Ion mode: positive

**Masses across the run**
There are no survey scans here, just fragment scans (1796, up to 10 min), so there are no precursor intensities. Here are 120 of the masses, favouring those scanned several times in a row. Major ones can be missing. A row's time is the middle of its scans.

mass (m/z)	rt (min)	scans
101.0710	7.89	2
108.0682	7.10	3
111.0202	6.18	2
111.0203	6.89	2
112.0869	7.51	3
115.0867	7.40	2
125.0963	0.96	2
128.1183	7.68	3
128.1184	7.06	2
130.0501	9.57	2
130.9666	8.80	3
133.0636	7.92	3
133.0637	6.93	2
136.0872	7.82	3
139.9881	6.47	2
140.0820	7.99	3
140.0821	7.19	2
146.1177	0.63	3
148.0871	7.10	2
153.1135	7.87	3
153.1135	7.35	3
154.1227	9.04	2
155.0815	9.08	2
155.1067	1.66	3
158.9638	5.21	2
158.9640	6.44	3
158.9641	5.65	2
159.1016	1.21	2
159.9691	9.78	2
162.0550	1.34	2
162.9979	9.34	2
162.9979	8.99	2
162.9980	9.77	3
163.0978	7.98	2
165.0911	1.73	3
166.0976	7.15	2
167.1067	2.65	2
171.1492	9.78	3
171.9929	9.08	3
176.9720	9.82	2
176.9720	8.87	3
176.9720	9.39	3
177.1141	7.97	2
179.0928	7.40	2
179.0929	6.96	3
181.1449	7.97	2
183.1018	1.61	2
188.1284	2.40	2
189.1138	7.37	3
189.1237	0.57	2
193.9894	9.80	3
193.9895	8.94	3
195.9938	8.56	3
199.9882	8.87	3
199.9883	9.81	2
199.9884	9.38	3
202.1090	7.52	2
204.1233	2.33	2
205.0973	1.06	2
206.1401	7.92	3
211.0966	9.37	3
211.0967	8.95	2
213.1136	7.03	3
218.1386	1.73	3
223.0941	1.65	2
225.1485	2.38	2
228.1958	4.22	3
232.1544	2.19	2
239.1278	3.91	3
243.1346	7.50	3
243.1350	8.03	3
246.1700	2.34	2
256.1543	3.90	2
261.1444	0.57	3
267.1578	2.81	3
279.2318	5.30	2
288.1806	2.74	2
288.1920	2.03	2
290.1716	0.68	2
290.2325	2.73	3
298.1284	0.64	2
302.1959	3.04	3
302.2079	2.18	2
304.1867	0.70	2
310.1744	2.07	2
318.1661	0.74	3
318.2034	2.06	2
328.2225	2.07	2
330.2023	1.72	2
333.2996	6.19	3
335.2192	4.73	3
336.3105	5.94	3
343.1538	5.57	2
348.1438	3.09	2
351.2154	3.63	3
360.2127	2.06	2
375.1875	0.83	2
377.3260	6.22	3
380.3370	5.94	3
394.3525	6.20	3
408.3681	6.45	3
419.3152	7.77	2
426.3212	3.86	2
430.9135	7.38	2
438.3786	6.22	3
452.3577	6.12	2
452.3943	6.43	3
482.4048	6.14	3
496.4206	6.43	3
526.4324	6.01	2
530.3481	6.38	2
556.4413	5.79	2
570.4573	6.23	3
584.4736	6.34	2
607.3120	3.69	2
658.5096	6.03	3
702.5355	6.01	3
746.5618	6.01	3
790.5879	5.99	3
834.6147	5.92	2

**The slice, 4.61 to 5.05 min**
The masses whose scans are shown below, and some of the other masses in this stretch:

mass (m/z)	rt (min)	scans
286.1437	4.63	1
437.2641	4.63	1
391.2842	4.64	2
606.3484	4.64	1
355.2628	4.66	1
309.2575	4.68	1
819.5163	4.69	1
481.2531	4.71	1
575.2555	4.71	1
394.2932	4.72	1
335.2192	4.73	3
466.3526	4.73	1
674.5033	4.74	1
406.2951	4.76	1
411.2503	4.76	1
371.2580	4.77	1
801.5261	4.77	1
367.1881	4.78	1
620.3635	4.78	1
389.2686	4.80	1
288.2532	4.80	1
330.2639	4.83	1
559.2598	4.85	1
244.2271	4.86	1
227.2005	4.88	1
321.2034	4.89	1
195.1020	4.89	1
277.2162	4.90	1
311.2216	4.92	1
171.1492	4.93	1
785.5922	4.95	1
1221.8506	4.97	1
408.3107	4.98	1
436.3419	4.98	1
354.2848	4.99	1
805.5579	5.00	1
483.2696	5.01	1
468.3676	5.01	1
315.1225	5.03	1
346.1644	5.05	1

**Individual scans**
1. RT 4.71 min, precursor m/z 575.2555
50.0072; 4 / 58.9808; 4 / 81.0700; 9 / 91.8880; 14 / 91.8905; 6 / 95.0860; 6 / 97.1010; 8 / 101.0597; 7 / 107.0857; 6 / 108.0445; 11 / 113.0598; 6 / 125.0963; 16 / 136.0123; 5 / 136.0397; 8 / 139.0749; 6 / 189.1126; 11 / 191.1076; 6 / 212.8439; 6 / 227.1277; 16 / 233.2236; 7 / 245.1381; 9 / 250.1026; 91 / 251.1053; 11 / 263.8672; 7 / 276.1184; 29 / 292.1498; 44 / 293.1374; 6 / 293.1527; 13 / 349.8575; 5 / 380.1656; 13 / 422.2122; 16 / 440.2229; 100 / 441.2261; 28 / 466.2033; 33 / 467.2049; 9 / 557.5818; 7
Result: [M+H]+ of C33H35FN2O6: para-Hydroxyatorvastatin, CC(C)c1c(C(=O)Nc2ccc(O)cc2)c(-c2ccccc2)c(-c2ccc(F)cc2)n1CCC(O)CC(O)CC(=O)O, or an isomer much like it. Estimated probability 0.92. Likely class: Pyrroles.
Chance of each structure for C33H35FN2O6 [M+H]+:
- para-Hydroxyatorvastatin, CC(C)c1c(C(=O)Nc2ccc(O)cc2)c(-c2ccccc2)c(-c2ccc(F)cc2)n1CCC(O)CC(O)CC(=O)O 0.25
- ortho-Hydroxyatorvastatin, CC(C)c1c(C(=O)Nc2ccccc2O)c(-c2ccccc2)c(-c2ccc(F)cc2)n1CCC(O)CC(O)CC(=O)O 0.25
- CC(C)c1c(C(=O)Nc2cccc(O)c2)c(-c2ccccc2)c(-c2ccc(F)cc2)n1CCC(O)CC(O)CC(=O)O 0.04
- none of these 0.46
Annotated peaks:
- m/z 81.0700 C6H9+
- m/z 95.0860 C7H11+
- m/z 97.1010 C7H13+
- m/z 101.0597 C5H9O2+
- m/z 107.0857 C8H11+
- m/z 108.0445 C6H6NO+
- m/z 113.0598 C6H9O2+
- m/z 125.0963 C8H13O+
- m/z 139.0749 C8H11O2+
- m/z 189.1126 C9H17O4+
- m/z 227.1277 C12H19O4+
- m/z 245.1381 C12H21O5+
- m/z 250.1026 C17H13FN+
- m/z 276.1184 C19H15FN+
- m/z 292.1498 C20H19FN+
- m/z 466.2033 C27H29FNO5+

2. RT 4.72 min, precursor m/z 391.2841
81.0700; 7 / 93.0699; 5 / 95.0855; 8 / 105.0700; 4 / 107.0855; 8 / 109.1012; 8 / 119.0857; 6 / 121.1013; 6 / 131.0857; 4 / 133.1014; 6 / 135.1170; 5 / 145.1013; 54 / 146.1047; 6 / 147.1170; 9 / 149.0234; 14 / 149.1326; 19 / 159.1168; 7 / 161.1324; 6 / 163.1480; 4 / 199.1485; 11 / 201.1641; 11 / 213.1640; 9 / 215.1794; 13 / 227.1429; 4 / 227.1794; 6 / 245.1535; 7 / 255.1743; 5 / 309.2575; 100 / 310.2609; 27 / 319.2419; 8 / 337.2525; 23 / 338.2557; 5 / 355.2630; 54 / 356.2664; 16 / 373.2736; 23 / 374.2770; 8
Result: 12-Ketolithocholic acid, C24H38O4, [M+H]+, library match (level 2). SMILES CC(CCC(=O)O)C1CCC2C3CCC4CC(O)CCC4(C)C3CC(=O)C12C. Class: Steroids and steroid derivatives.
Annotated peaks:
- m/z 81.0700 C6H9+
- m/z 93.0699 C7H9+
- m/z 95.0855 C7H11+
- m/z 105.0700 C8H9+
- m/z 107.0855 C8H11+
- m/z 109.1012 C8H13+
- m/z 119.0857 C9H11+
- m/z 121.1013 C9H13+
- m/z 131.0857 C10H11+
- m/z 133.1014 C10H13+
- m/z 135.1170 C10H15+
- m/z 145.1013 C11H13+
- m/z 147.1170 C11H15+
- m/z 149.1326 C11H17+
- m/z 159.1168 C12H15+
- m/z 161.1324 C12H17+
- m/z 163.1480 C12H19+
- m/z 199.1485 C15H19+
- m/z 201.1641 C15H21+
- m/z 213.1640 C16H21+
- m/z 215.1794 C16H23+
- m/z 227.1794 C17H23+
- m/z 245.1535 C16H21O2+
- m/z 309.2575 C23H33+
- m/z 319.2419 C24H31+
- m/z 337.2525 C24H33O+ (3 H2O lost)
- m/z 355.2630 C24H35O2+ (2 H2O lost)
- m/z 373.2736 C24H37O3+ (H2O lost)

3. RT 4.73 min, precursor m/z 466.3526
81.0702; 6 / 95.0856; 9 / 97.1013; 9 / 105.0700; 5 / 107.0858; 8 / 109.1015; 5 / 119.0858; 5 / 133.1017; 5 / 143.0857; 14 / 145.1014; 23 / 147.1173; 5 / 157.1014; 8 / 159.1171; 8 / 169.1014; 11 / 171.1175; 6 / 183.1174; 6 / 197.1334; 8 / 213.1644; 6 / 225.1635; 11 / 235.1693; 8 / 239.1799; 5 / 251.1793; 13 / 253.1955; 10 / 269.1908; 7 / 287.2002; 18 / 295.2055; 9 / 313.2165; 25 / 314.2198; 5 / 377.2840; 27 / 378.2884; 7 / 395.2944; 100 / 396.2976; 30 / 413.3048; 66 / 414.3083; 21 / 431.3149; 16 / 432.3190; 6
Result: C27H48NO5+; most likely C27H44O5 as [M+NH4]+. No structure assigned. Estimated probability 0.98. Likely class: Steroids and steroid derivatives.
Chance of each structure for C27H44O5 [M+NH4]+:
- 3alpha,12alpha-Dihydroxy-7-oxo-5beta-cholestan-26-oic acid, CC(CCCC(C)C1CCC2C3C(=O)CC4CC(O)CCC4(C)C3CC(O)C12C)C(=O)O 0.15
- CC1(C)CCC(C(C)(O)C2CCC3(O)C4=CCC5CC(O)C(O)CC5(C)C4CCC23C)O1 0.04
- none of these 0.81
Annotated peaks:
- m/z 81.0702 C6H9+
- m/z 95.0856 C7H11+
- m/z 97.1013 C7H13+
- m/z 105.0700 C8H9+
- m/z 107.0858 C8H11+
- m/z 109.1015 C8H13+
- m/z 119.0858 C9H11+
- m/z 133.1017 C10H13+
- m/z 143.0857 C11H11+
- m/z 145.1014 C11H13+
- m/z 147.1173 C11H15+
- m/z 157.1014 C12H13+
- m/z 159.1171 C12H15+
- m/z 169.1014 C13H13+
- m/z 171.1175 C13H15+
- m/z 183.1174 C14H15+
- m/z 197.1334 C15H17+
- m/z 213.1644 C16H21+
- m/z 225.1635 C17H21+
- m/z 235.1693 C15H23O2+
- m/z 239.1799 C18H23+
- m/z 251.1793 C19H23+
- m/z 253.1955 C19H25+
- m/z 377.2840 C27H37O+
- m/z 395.2944 C27H39O2+
- m/z 413.3048 C27H41O3+ (2 H2O + NH3 lost)
- m/z 431.3149 C27H43O4+ (H2O + NH3 lost)

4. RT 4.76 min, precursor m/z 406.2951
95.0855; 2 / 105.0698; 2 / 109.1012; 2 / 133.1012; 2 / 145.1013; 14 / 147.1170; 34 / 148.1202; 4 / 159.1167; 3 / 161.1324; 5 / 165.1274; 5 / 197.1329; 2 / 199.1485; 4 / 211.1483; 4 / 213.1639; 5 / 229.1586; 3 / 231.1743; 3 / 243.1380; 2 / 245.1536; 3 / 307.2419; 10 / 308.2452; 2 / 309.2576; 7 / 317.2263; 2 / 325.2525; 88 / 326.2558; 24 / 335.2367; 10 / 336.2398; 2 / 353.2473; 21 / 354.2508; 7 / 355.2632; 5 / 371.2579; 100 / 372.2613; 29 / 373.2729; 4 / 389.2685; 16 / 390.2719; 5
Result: Ion formula C24H40NO4+; adduct and structure open. Estimated probability 1.00. Likely class: Steroids and steroid derivatives.
Annotated peaks:
- m/z 145.1013 C11H13+
- m/z 147.1170 C11H15+
- m/z 161.1324 C12H17+
- m/z 165.1274 C11H17O+
- m/z 199.1485 C15H19+
- m/z 213.1639 C16H21+
- m/z 307.2419 C23H31+
- m/z 309.2576 C23H33+
- m/z 325.2525 C23H33O+
- m/z 335.2367 C24H31O+
- m/z 353.2473 C24H33O2+ (2 H2O + NH3 lost)
- m/z 371.2579 C24H35O3+ (H2O + NH3 lost)
- m/z 389.2685 C24H37O4+ (NH3 lost)

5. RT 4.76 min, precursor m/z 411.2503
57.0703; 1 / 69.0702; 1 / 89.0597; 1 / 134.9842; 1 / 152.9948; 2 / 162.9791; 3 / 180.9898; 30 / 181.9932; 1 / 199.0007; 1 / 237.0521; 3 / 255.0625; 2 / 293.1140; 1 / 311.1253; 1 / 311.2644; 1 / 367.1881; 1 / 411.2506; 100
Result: C24H36NaO4+; most likely C24H36O4 as [M+Na]+. No structure assigned. Estimated probability 0.91. Likely class: Steroids and steroid derivatives. This ion alone may not settle the call.
Annotated peaks:
- m/z 255.0625 C13H12NaO4+
- m/z 311.1253 C17H20NaO4+
- m/z 411.2506 C24H36NaO4+ precursor

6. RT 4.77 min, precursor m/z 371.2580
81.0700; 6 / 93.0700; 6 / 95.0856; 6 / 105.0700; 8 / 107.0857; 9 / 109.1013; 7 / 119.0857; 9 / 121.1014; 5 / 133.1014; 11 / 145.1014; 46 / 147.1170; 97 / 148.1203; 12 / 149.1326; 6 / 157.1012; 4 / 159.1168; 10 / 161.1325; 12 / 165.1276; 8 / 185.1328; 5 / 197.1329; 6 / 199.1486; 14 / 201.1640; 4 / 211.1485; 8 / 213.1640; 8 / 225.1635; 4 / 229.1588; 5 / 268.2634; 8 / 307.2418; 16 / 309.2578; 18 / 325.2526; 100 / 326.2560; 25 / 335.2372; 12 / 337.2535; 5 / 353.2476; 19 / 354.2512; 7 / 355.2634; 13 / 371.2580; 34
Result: Ion formula C24H35O3+; adduct and structure open. Estimated probability 1.00. Likely class: Steroids and steroid derivatives.
Annotated peaks:
- m/z 81.0700 C6H9+
- m/z 93.0700 C7H9+
- m/z 95.0856 C7H11+
- m/z 105.0700 C8H9+
- m/z 107.0857 C8H11+
- m/z 109.1013 C8H13+
- m/z 119.0857 C9H11+
- m/z 121.1014 C9H13+
- m/z 133.1014 C10H13+
- m/z 145.1014 C11H13+
- m/z 147.1170 C11H15+
- m/z 149.1326 C11H17+
- m/z 157.1012 C12H13+
- m/z 159.1168 C12H15+
- m/z 161.1325 C12H17+
- m/z 165.1276 C11H17O+
- m/z 185.1328 C14H17+
- m/z 197.1329 C15H17+
- m/z 199.1486 C15H19+
- m/z 201.1640 C15H21+
- m/z 211.1485 C16H19+
- m/z 213.1640 C16H21+
- m/z 225.1635 C17H21+
- m/z 229.1588 C16H21O+
- m/z 307.2418 C23H31+ (CH2O2 + H2O lost)
- m/z 309.2578 C23H33+ (CH2O3 lost)
- m/z 325.2526 C23H33O+ (CH2O2 lost)
- m/z 335.2372 C24H31O+ (2 H2O lost)
- m/z 353.2476 C24H33O2+ (H2O lost)
- m/z 371.2580 C24H35O3+ precursor

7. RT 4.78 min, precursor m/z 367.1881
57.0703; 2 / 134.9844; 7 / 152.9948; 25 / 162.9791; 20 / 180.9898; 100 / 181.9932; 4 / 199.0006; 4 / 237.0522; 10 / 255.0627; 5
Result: C16H32O7P+; most likely C16H31O7P as [M+H]+. No structure assigned. Estimated probability 0.94. Likely class: Organic phosphonic acids and derivatives.
Chance of each structure for C16H31O7P [M+H]+:
- CCCCOC(=O)CC(C(=O)O)P(=O)(OCCCC)OCCCC (in silico) 0.07
- CCCCOC(=O)CC(C(=O)OCCCC)P(=O)(OCC)OCC (in silico) 0.05
- none of these 0.88
Annotated peaks:
- m/z 134.9844 C3H4O4P+
- m/z 152.9948 C3H6O5P+
- m/z 162.9791 C4H4O5P+
- m/z 180.9898 C4H6O6P+
- m/z 237.0522 C8H14O6P+
- m/z 255.0627 C8H16O7P+

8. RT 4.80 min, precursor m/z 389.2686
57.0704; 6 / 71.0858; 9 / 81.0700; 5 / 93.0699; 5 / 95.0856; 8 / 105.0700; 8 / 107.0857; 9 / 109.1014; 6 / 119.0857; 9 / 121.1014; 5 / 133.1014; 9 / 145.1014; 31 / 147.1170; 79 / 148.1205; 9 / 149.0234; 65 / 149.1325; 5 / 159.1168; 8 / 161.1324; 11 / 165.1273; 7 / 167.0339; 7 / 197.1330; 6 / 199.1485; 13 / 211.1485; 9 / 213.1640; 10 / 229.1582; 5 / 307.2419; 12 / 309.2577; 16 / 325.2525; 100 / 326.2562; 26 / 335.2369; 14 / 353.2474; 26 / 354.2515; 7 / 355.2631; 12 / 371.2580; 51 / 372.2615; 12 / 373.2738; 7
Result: Comes out with scan 5, and together they fit one molecule, C24H36O4, as [M+Na]+ there and [M+H]+ here. That would make the ion C24H37O4+.
Annotated peaks:
- m/z 57.0704 C4H9+
- m/z 71.0858 C5H11+
- m/z 81.0700 C6H9+
- m/z 93.0699 C7H9+
- m/z 95.0856 C7H11+
- m/z 105.0700 C8H9+
- m/z 107.0857 C8H11+
- m/z 109.1014 C8H13+
- m/z 119.0857 C9H11+
- m/z 121.1014 C9H13+
- m/z 133.1014 C10H13+
- m/z 145.1014 C11H13+
- m/z 147.1170 C11H15+
- m/z 149.0234 C8H5O3+
- m/z 149.1325 C11H17+
- m/z 159.1168 C12H15+
- m/z 161.1324 C12H17+
- m/z 165.1273 C11H17O+
- m/z 167.0339 C8H7O4+
- m/z 197.1330 C15H17+
- m/z 199.1485 C15H19+
- m/z 211.1485 C16H19+
- m/z 213.1640 C16H21+
- m/z 229.1582 C16H21O+
- m/z 307.2419 C23H31+
- m/z 309.2577 C23H33+ (CH4O4 lost)
- m/z 325.2525 C23H33O+ (CH2O2 + H2O lost)
- m/z 335.2369 C24H31O+ (3 H2O lost)
- m/z 353.2474 C24H33O2+ (2 H2O lost)
- m/z 371.2580 C24H35O3+ (H2O lost)

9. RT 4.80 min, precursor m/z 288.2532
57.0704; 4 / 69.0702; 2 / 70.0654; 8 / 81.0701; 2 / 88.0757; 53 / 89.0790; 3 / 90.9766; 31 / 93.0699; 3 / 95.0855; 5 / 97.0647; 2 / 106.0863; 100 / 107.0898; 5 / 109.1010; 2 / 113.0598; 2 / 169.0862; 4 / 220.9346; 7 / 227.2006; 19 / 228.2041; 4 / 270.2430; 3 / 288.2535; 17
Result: [M+H]+ of C16H33NO3: Lauryl diethanolamide, CCCCCCCCCCCC(=O)N(CCO)CCO, or an isomer much like it. Estimated probability 0.92. Likely class: Fatty Acyls.
Annotated peaks:
- m/z 70.0654 C4H8N+
- m/z 88.0757 C4H10NO+
- m/z 95.0855 C7H11+
- m/z 106.0863 C4H12NO2+
- m/z 227.2006 C14H27O2+ (C2H7NO lost)
- m/z 288.2535 C16H34NO3+ precursor

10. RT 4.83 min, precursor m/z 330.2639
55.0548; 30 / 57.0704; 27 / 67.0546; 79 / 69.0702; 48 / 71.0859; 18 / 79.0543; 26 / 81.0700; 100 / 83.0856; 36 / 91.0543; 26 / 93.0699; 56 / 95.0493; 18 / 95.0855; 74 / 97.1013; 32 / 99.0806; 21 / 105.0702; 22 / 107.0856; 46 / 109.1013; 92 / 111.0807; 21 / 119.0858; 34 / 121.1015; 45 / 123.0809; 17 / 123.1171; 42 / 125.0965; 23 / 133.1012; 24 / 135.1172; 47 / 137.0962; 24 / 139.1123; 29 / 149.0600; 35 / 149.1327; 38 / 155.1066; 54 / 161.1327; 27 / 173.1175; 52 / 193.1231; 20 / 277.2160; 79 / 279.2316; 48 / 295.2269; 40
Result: C18H36NO4+; most likely C18H32O4 as [M+NH4]+. No structure assigned. Estimated probability 0.99.
Annotated peaks:
- m/z 55.0548 C4H7+
- m/z 57.0704 C4H9+
- m/z 67.0546 C5H7+
- m/z 69.0702 C5H9+
- m/z 71.0859 C5H11+
- m/z 79.0543 C6H7+
- m/z 81.0700 C6H9+
- m/z 83.0856 C6H11+
- m/z 91.0543 C7H7+
- m/z 93.0699 C7H9+
- m/z 95.0493 C6H7O+
- m/z 95.0855 C7H11+
- m/z 97.1013 C7H13+
- m/z 99.0806 C6H11O+
- m/z 105.0702 C8H9+
- m/z 107.0856 C8H11+
- m/z 109.1013 C8H13+
- m/z 111.0807 C7H11O+
- m/z 119.0858 C9H11+
- m/z 121.1015 C9H13+
- m/z 123.0809 C8H11O+
- m/z 123.1171 C9H15+
- m/z 125.0965 C8H13O+
- m/z 133.1012 C10H13+
- m/z 135.1172 C10H15+
- m/z 137.0962 C9H13O+
- m/z 139.1123 C9H15O+
- m/z 149.0600 C9H9O2+
- m/z 149.1327 C11H17+
- m/z 155.1066 C9H15O2+
- m/z 161.1327 C12H17+
- m/z 173.1175 C9H17O3+
- m/z 277.2160 C18H29O2+ (2 H2O + NH3 lost)
- m/z 295.2269 C18H31O3+ (H2O + NH3 lost)

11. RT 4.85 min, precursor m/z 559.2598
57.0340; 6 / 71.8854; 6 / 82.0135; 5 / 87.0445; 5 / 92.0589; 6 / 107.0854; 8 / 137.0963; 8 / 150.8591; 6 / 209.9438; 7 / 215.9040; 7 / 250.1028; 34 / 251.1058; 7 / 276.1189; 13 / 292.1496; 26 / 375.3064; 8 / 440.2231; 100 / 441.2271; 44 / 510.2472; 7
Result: C33H36FN2O5+; most likely C33H35FN2O5 as [M+H]+. No structure assigned. Estimated probability 1.00. Likely class: Pyrroles.
Annotated peaks:
- m/z 57.0340 C3H5O+
- m/z 87.0445 C4H7O2+
- m/z 107.0854 C8H11+
- m/z 137.0963 C9H13O+
- m/z 250.1028 C17H13FN+
- m/z 276.1189 C19H15FN+
- m/z 292.1496 C20H19FN+

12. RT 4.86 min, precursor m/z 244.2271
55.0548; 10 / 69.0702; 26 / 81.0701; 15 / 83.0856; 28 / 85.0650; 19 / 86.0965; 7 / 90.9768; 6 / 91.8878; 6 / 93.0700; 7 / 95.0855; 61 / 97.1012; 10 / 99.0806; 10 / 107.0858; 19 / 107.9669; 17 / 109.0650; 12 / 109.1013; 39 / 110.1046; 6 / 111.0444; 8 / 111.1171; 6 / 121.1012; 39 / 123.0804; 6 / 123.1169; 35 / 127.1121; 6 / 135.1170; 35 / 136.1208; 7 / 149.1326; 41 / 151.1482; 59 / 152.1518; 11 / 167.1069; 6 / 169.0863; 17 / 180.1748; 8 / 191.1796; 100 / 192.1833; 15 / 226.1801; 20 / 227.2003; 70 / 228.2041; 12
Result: Ion formula C14H30NO2+; adduct and structure open. Estimated probability 1.00.
Annotated peaks:
- m/z 55.0548 C4H7+
- m/z 69.0702 C5H9+
- m/z 81.0701 C6H9+
- m/z 83.0856 C6H11+
- m/z 85.0650 C5H9O+
- m/z 93.0700 C7H9+
- m/z 95.0855 C7H11+
- m/z 97.1012 C7H13+
- m/z 99.0806 C6H11O+
- m/z 107.0858 C8H11+
- m/z 109.0650 C7H9O+
- m/z 109.1013 C8H13+
- m/z 111.1171 C8H15+
- m/z 121.1012 C9H13+
- m/z 123.0804 C8H11O+
- m/z 123.1169 C9H15+
- m/z 127.1121 C8H15O+
- m/z 149.1326 C11H17+
- m/z 151.1482 C11H19+
- m/z 180.1748 C12H22N+
- m/z 191.1796 C14H23+ (2 H2O + NH3 lost)
- m/z 227.2003 C14H27O2+ (NH3 lost)

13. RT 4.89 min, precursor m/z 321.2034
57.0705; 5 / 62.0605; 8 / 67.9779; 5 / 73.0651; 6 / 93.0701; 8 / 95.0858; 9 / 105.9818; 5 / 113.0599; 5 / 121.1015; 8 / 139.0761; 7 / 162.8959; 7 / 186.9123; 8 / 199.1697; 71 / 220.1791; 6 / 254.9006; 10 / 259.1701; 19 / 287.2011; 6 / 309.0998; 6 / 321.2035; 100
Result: C17H30NaO4+; most likely C17H30O4 as [M+Na]+. No structure assigned. This ion alone may not settle the call. Estimated probability 0.90.
Annotated peaks:
- m/z 57.0705 C4H9+
- m/z 73.0651 C4H9O+
- m/z 93.0701 C7H9+
- m/z 95.0858 C7H11+
- m/z 113.0599 C6H9O2+
- m/z 121.1015 C9H13+
- m/z 139.0761 C8H11O2+
- m/z 199.1697 C12H23O2+
- m/z 321.2035 C17H30NaO4+ precursor

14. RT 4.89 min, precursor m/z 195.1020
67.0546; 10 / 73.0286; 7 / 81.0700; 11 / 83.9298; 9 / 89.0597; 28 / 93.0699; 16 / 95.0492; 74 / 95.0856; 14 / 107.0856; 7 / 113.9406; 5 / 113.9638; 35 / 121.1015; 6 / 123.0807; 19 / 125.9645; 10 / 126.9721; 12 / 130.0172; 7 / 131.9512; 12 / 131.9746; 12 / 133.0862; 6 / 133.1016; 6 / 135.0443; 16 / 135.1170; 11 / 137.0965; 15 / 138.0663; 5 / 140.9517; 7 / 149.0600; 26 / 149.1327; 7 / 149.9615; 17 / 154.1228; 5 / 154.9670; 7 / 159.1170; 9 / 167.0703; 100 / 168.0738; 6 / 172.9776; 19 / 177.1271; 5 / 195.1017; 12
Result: C11H15O3+; most likely C11H14O3 as [M+H]+. No structure assigned. Estimated probability 0.98.
Chance of each structure for C11H14O3 [M+H]+:
- Ethyl 4-ethoxybenzoate, CCOC(=O)c1ccc(OCC)cc1 0.41
- none of these 0.59
Annotated peaks:
- m/z 67.0546 C5H7+
- m/z 73.0286 C3H5O2+
- m/z 81.0700 C6H9+
- m/z 93.0699 C7H9+
- m/z 95.0492 C6H7O+
- m/z 95.0856 C7H11+
- m/z 107.0856 C8H11+ (C3H4O3 lost)
- m/z 121.1015 C9H13+ (C2H2O3 lost)
- m/z 123.0807 C8H11O+ (C3H4O2 lost)
- m/z 133.1016 C10H13+ (CH2O3 lost)
- m/z 135.0443 C8H7O2+ (C3H8O lost)
- m/z 137.0965 C9H13O+ (C2H2O2 lost)
- m/z 149.0600 C9H9O2+ (C2H6O lost)
- m/z 167.0703 C9H11O3+ (C2H4 lost)
- m/z 195.1017 C11H15O3+ precursor

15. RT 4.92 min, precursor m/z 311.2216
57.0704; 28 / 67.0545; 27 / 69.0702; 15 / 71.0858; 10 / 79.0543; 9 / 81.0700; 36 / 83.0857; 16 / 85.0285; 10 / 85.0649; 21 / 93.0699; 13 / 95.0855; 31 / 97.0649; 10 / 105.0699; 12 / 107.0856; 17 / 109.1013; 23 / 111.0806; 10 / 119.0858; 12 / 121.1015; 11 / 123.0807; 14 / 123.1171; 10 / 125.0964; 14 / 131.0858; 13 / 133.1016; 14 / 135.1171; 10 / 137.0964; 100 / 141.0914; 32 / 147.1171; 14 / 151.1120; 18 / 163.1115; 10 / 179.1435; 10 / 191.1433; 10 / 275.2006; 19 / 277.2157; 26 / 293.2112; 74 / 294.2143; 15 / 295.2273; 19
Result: Ion formula C18H31O4+; adduct and structure open. Estimated probability 1.00.
Annotated peaks:
- m/z 57.0704 C4H9+
- m/z 67.0545 C5H7+
- m/z 69.0702 C5H9+
- m/z 71.0858 C5H11+
- m/z 79.0543 C6H7+
- m/z 81.0700 C6H9+
- m/z 83.0857 C6H11+
- m/z 85.0285 C4H5O2+
- m/z 85.0649 C5H9O+
- m/z 93.0699 C7H9+
- m/z 95.0855 C7H11+
- m/z 97.0649 C6H9O+
- m/z 105.0699 C8H9+
- m/z 107.0856 C8H11+
- m/z 109.1013 C8H13+
- m/z 111.0806 C7H11O+
- m/z 119.0858 C9H11+
- m/z 121.1015 C9H13+
- m/z 123.0807 C8H11O+
- m/z 123.1171 C9H15+
- m/z 125.0964 C8H13O+
- m/z 131.0858 C10H11+
- m/z 133.1016 C10H13+
- m/z 135.1171 C10H15+
- m/z 137.0964 C9H13O+
- m/z 141.0914 C8H13O2+
- m/z 147.1171 C11H15+
- m/z 151.1120 C10H15O+
- m/z 163.1115 C11H15O+
- m/z 179.1435 C12H19O+
- m/z 191.1433 C13H19O+
- m/z 275.2006 C18H27O2+ (2 H2O lost)
- m/z 293.2112 C18H29O3+ (H2O lost)

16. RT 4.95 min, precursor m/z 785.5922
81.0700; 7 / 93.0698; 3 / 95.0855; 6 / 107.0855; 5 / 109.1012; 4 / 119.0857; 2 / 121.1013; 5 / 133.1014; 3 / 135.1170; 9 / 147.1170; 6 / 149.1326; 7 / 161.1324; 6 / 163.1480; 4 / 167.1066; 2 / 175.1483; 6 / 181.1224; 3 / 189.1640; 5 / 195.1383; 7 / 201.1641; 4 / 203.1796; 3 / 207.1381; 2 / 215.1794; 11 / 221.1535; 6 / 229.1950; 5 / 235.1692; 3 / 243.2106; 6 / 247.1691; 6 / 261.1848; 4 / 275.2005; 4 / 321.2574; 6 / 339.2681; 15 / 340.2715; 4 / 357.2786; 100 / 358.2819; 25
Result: Ion formula C48H81O8+; adduct and structure open. Estimated probability 1.00. Likely class: Steroids and steroid derivatives.
Annotated peaks:
- m/z 81.0700 C6H9+
- m/z 95.0855 C7H11+
- m/z 107.0855 C8H11+
- m/z 109.1012 C8H13+
- m/z 121.1013 C9H13+
- m/z 135.1170 C10H15+
- m/z 147.1170 C11H15+
- m/z 149.1326 C11H17+
- m/z 161.1324 C12H17+
- m/z 163.1480 C12H19+
- m/z 175.1483 C13H19+
- m/z 189.1640 C14H21+
- m/z 195.1383 C12H19O2+
- m/z 215.1794 C16H23+
- m/z 221.1535 C14H21O2+
- m/z 229.1950 C17H25+
- m/z 243.2106 C18H27+
- m/z 247.1691 C16H23O2+
- m/z 321.2574 C24H33+
- m/z 339.2681 C24H35O+
- m/z 357.2786 C24H37O2+

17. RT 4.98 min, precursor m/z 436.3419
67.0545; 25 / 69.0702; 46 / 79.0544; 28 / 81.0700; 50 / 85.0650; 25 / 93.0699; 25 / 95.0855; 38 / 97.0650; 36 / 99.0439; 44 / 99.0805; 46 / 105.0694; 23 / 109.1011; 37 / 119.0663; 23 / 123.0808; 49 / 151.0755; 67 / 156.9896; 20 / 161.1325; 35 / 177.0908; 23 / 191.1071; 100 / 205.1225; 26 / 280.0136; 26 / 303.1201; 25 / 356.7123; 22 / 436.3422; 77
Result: Ion formula C26H46NO4+; adduct and structure open. Estimated probability 0.92.
Chance of each structure for C26H42O4 [M+NH4]+:
- Maxacalcitol, C=C1C(=CC=C2CCCC3(C)C2CCC3C(C)OCCC(C)(C)O)CC(O)CC1O 0.44
- none of these 0.56
Annotated peaks:
- m/z 67.0545 C5H7+
- m/z 69.0702 C5H9+
- m/z 79.0544 C6H7+
- m/z 81.0700 C6H9+
- m/z 85.0650 C5H9O+
- m/z 93.0699 C7H9+
- m/z 95.0855 C7H11+
- m/z 97.0650 C6H9O+
- m/z 99.0439 C5H7O2+
- m/z 99.0805 C6H11O+
- m/z 105.0694 C8H9+
- m/z 109.1011 C8H13+
- m/z 123.0808 C8H11O+
- m/z 151.0755 C9H11O2+
- m/z 161.1325 C12H17+
- m/z 177.0908 C11H13O2+
- m/z 191.1071 C12H15O2+
- m/z 205.1225 C13H17O2+
- m/z 436.3422 C26H46NO4+ precursor

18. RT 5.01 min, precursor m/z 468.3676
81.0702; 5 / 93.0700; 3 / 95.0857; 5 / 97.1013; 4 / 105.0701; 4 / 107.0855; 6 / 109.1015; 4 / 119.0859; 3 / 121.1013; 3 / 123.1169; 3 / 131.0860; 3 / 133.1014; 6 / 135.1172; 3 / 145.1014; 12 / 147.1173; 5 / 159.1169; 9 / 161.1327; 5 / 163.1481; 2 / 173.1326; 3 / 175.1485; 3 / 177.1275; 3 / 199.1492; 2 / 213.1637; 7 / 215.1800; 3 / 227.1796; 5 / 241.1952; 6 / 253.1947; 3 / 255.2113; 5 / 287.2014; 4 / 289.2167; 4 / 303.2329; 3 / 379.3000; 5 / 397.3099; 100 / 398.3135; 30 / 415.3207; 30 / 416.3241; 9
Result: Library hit: trihydroxycholestanoic acid; C27H46O5; [M+NH4]+; CC(CCCC(C)C1CCC2C3C(O)CC4CC(O)CCC4(C)C3CC(O)C12C)C(=O)O. Class: Steroids and steroid derivatives.
Annotated peaks:
- m/z 81.0702 C6H9+
- m/z 93.0700 C7H9+
- m/z 95.0857 C7H11+
- m/z 97.1013 C7H13+
- m/z 105.0701 C8H9+
- m/z 107.0855 C8H11+
- m/z 109.1015 C8H13+
- m/z 119.0859 C9H11+
- m/z 121.1013 C9H13+
- m/z 123.1169 C9H15+
- m/z 131.0860 C10H11+
- m/z 133.1014 C10H13+
- m/z 135.1172 C10H15+
- m/z 145.1014 C11H13+
- m/z 147.1173 C11H15+
- m/z 159.1169 C12H15+
- m/z 161.1327 C12H17+
- m/z 173.1326 C13H17+
- m/z 199.1492 C15H19+
- m/z 213.1637 C16H21+
- m/z 215.1800 C16H23+
- m/z 227.1796 C17H23+
- m/z 241.1952 C18H25+
- m/z 253.1947 C19H25+
- m/z 255.2113 C19H27+
- m/z 379.3000 C27H39O+
- m/z 397.3099 C27H41O2+
- m/z 415.3207 C27H43O3+ (2 H2O + NH3 lost)

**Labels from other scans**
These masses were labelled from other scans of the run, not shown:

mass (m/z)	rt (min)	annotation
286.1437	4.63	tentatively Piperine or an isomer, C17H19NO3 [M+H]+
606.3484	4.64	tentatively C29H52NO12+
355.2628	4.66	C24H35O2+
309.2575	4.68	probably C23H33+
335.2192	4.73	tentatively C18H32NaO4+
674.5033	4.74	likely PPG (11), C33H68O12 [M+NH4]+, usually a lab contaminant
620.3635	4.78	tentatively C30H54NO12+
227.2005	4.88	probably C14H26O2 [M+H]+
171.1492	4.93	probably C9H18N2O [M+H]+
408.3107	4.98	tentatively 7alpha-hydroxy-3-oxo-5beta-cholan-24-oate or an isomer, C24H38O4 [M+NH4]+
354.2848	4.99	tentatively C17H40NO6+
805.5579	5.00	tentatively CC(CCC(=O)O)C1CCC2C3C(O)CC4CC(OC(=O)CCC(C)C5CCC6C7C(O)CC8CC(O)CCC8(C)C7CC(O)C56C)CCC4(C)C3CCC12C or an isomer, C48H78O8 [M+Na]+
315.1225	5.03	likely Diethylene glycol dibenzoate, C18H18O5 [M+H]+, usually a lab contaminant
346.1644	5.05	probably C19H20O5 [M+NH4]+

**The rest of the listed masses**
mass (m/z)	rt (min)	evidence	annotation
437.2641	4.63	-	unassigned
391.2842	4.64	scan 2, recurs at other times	putatively 12-Ketolithocholic acid, C24H38O4 [M+H]+ (perhaps background, or a peak's tail)
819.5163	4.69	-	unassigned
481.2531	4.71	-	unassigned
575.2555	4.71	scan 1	para-Hydroxyatorvastatin or an isomer, C33H35FN2O6 [M+H]+
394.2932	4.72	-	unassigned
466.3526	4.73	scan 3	probably C27H44O5 [M+NH4]+
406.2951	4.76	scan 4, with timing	probably [M+NH4]+ of the molecule that gives 411.2503 (C24H36O4)
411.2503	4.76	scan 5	probably C24H36O4 [M+Na]+
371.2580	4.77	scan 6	C24H35O3+
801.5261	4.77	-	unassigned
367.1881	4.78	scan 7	probably C16H31O7P [M+H]+
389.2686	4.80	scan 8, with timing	probably [M+H]+ of the molecule that gives 411.2503 (C24H36O4)
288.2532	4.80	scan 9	Lauryl diethanolamide or an isomer, C16H33NO3 [M+H]+, usually a lab contaminant
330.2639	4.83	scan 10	probably C18H32O4 [M+NH4]+
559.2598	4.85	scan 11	probably C33H35FN2O5 [M+H]+
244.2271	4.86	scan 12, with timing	probably [M+NH4]+ of the molecule that gives 227.2005 (C14H26O2)
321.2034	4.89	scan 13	probably C17H30O4 [M+Na]+
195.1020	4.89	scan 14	probably C11H14O3 [M+H]+
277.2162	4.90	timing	probably [M+H-2H2O]+ of the molecule that gives 330.2639 (C18H32O4)
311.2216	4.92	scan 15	C18H31O4+
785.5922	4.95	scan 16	C48H81O8+
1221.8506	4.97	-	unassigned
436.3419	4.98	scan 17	C26H46NO4+
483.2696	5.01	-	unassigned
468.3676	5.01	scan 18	putatively trihydroxycholestanoic acid, C27H46O5 [M+NH4]+

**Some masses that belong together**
- At 4.76 min, 3 masses probably come from one molecule, C24H36O4: 411.2503 [M+Na]+, 389.2686 [M+H]+ and 406.2951 [M+NH4]+.
- At 4.83 min, 2 masses probably come from one molecule, C18H32O4: 330.2639 [M+NH4]+ and 277.2162 [M+H-2H2O]+.
- At 4.88 min, 2 masses probably come from one molecule, C14H26O2: 227.2005 [M+H]+ and 244.2271 [M+NH4]+.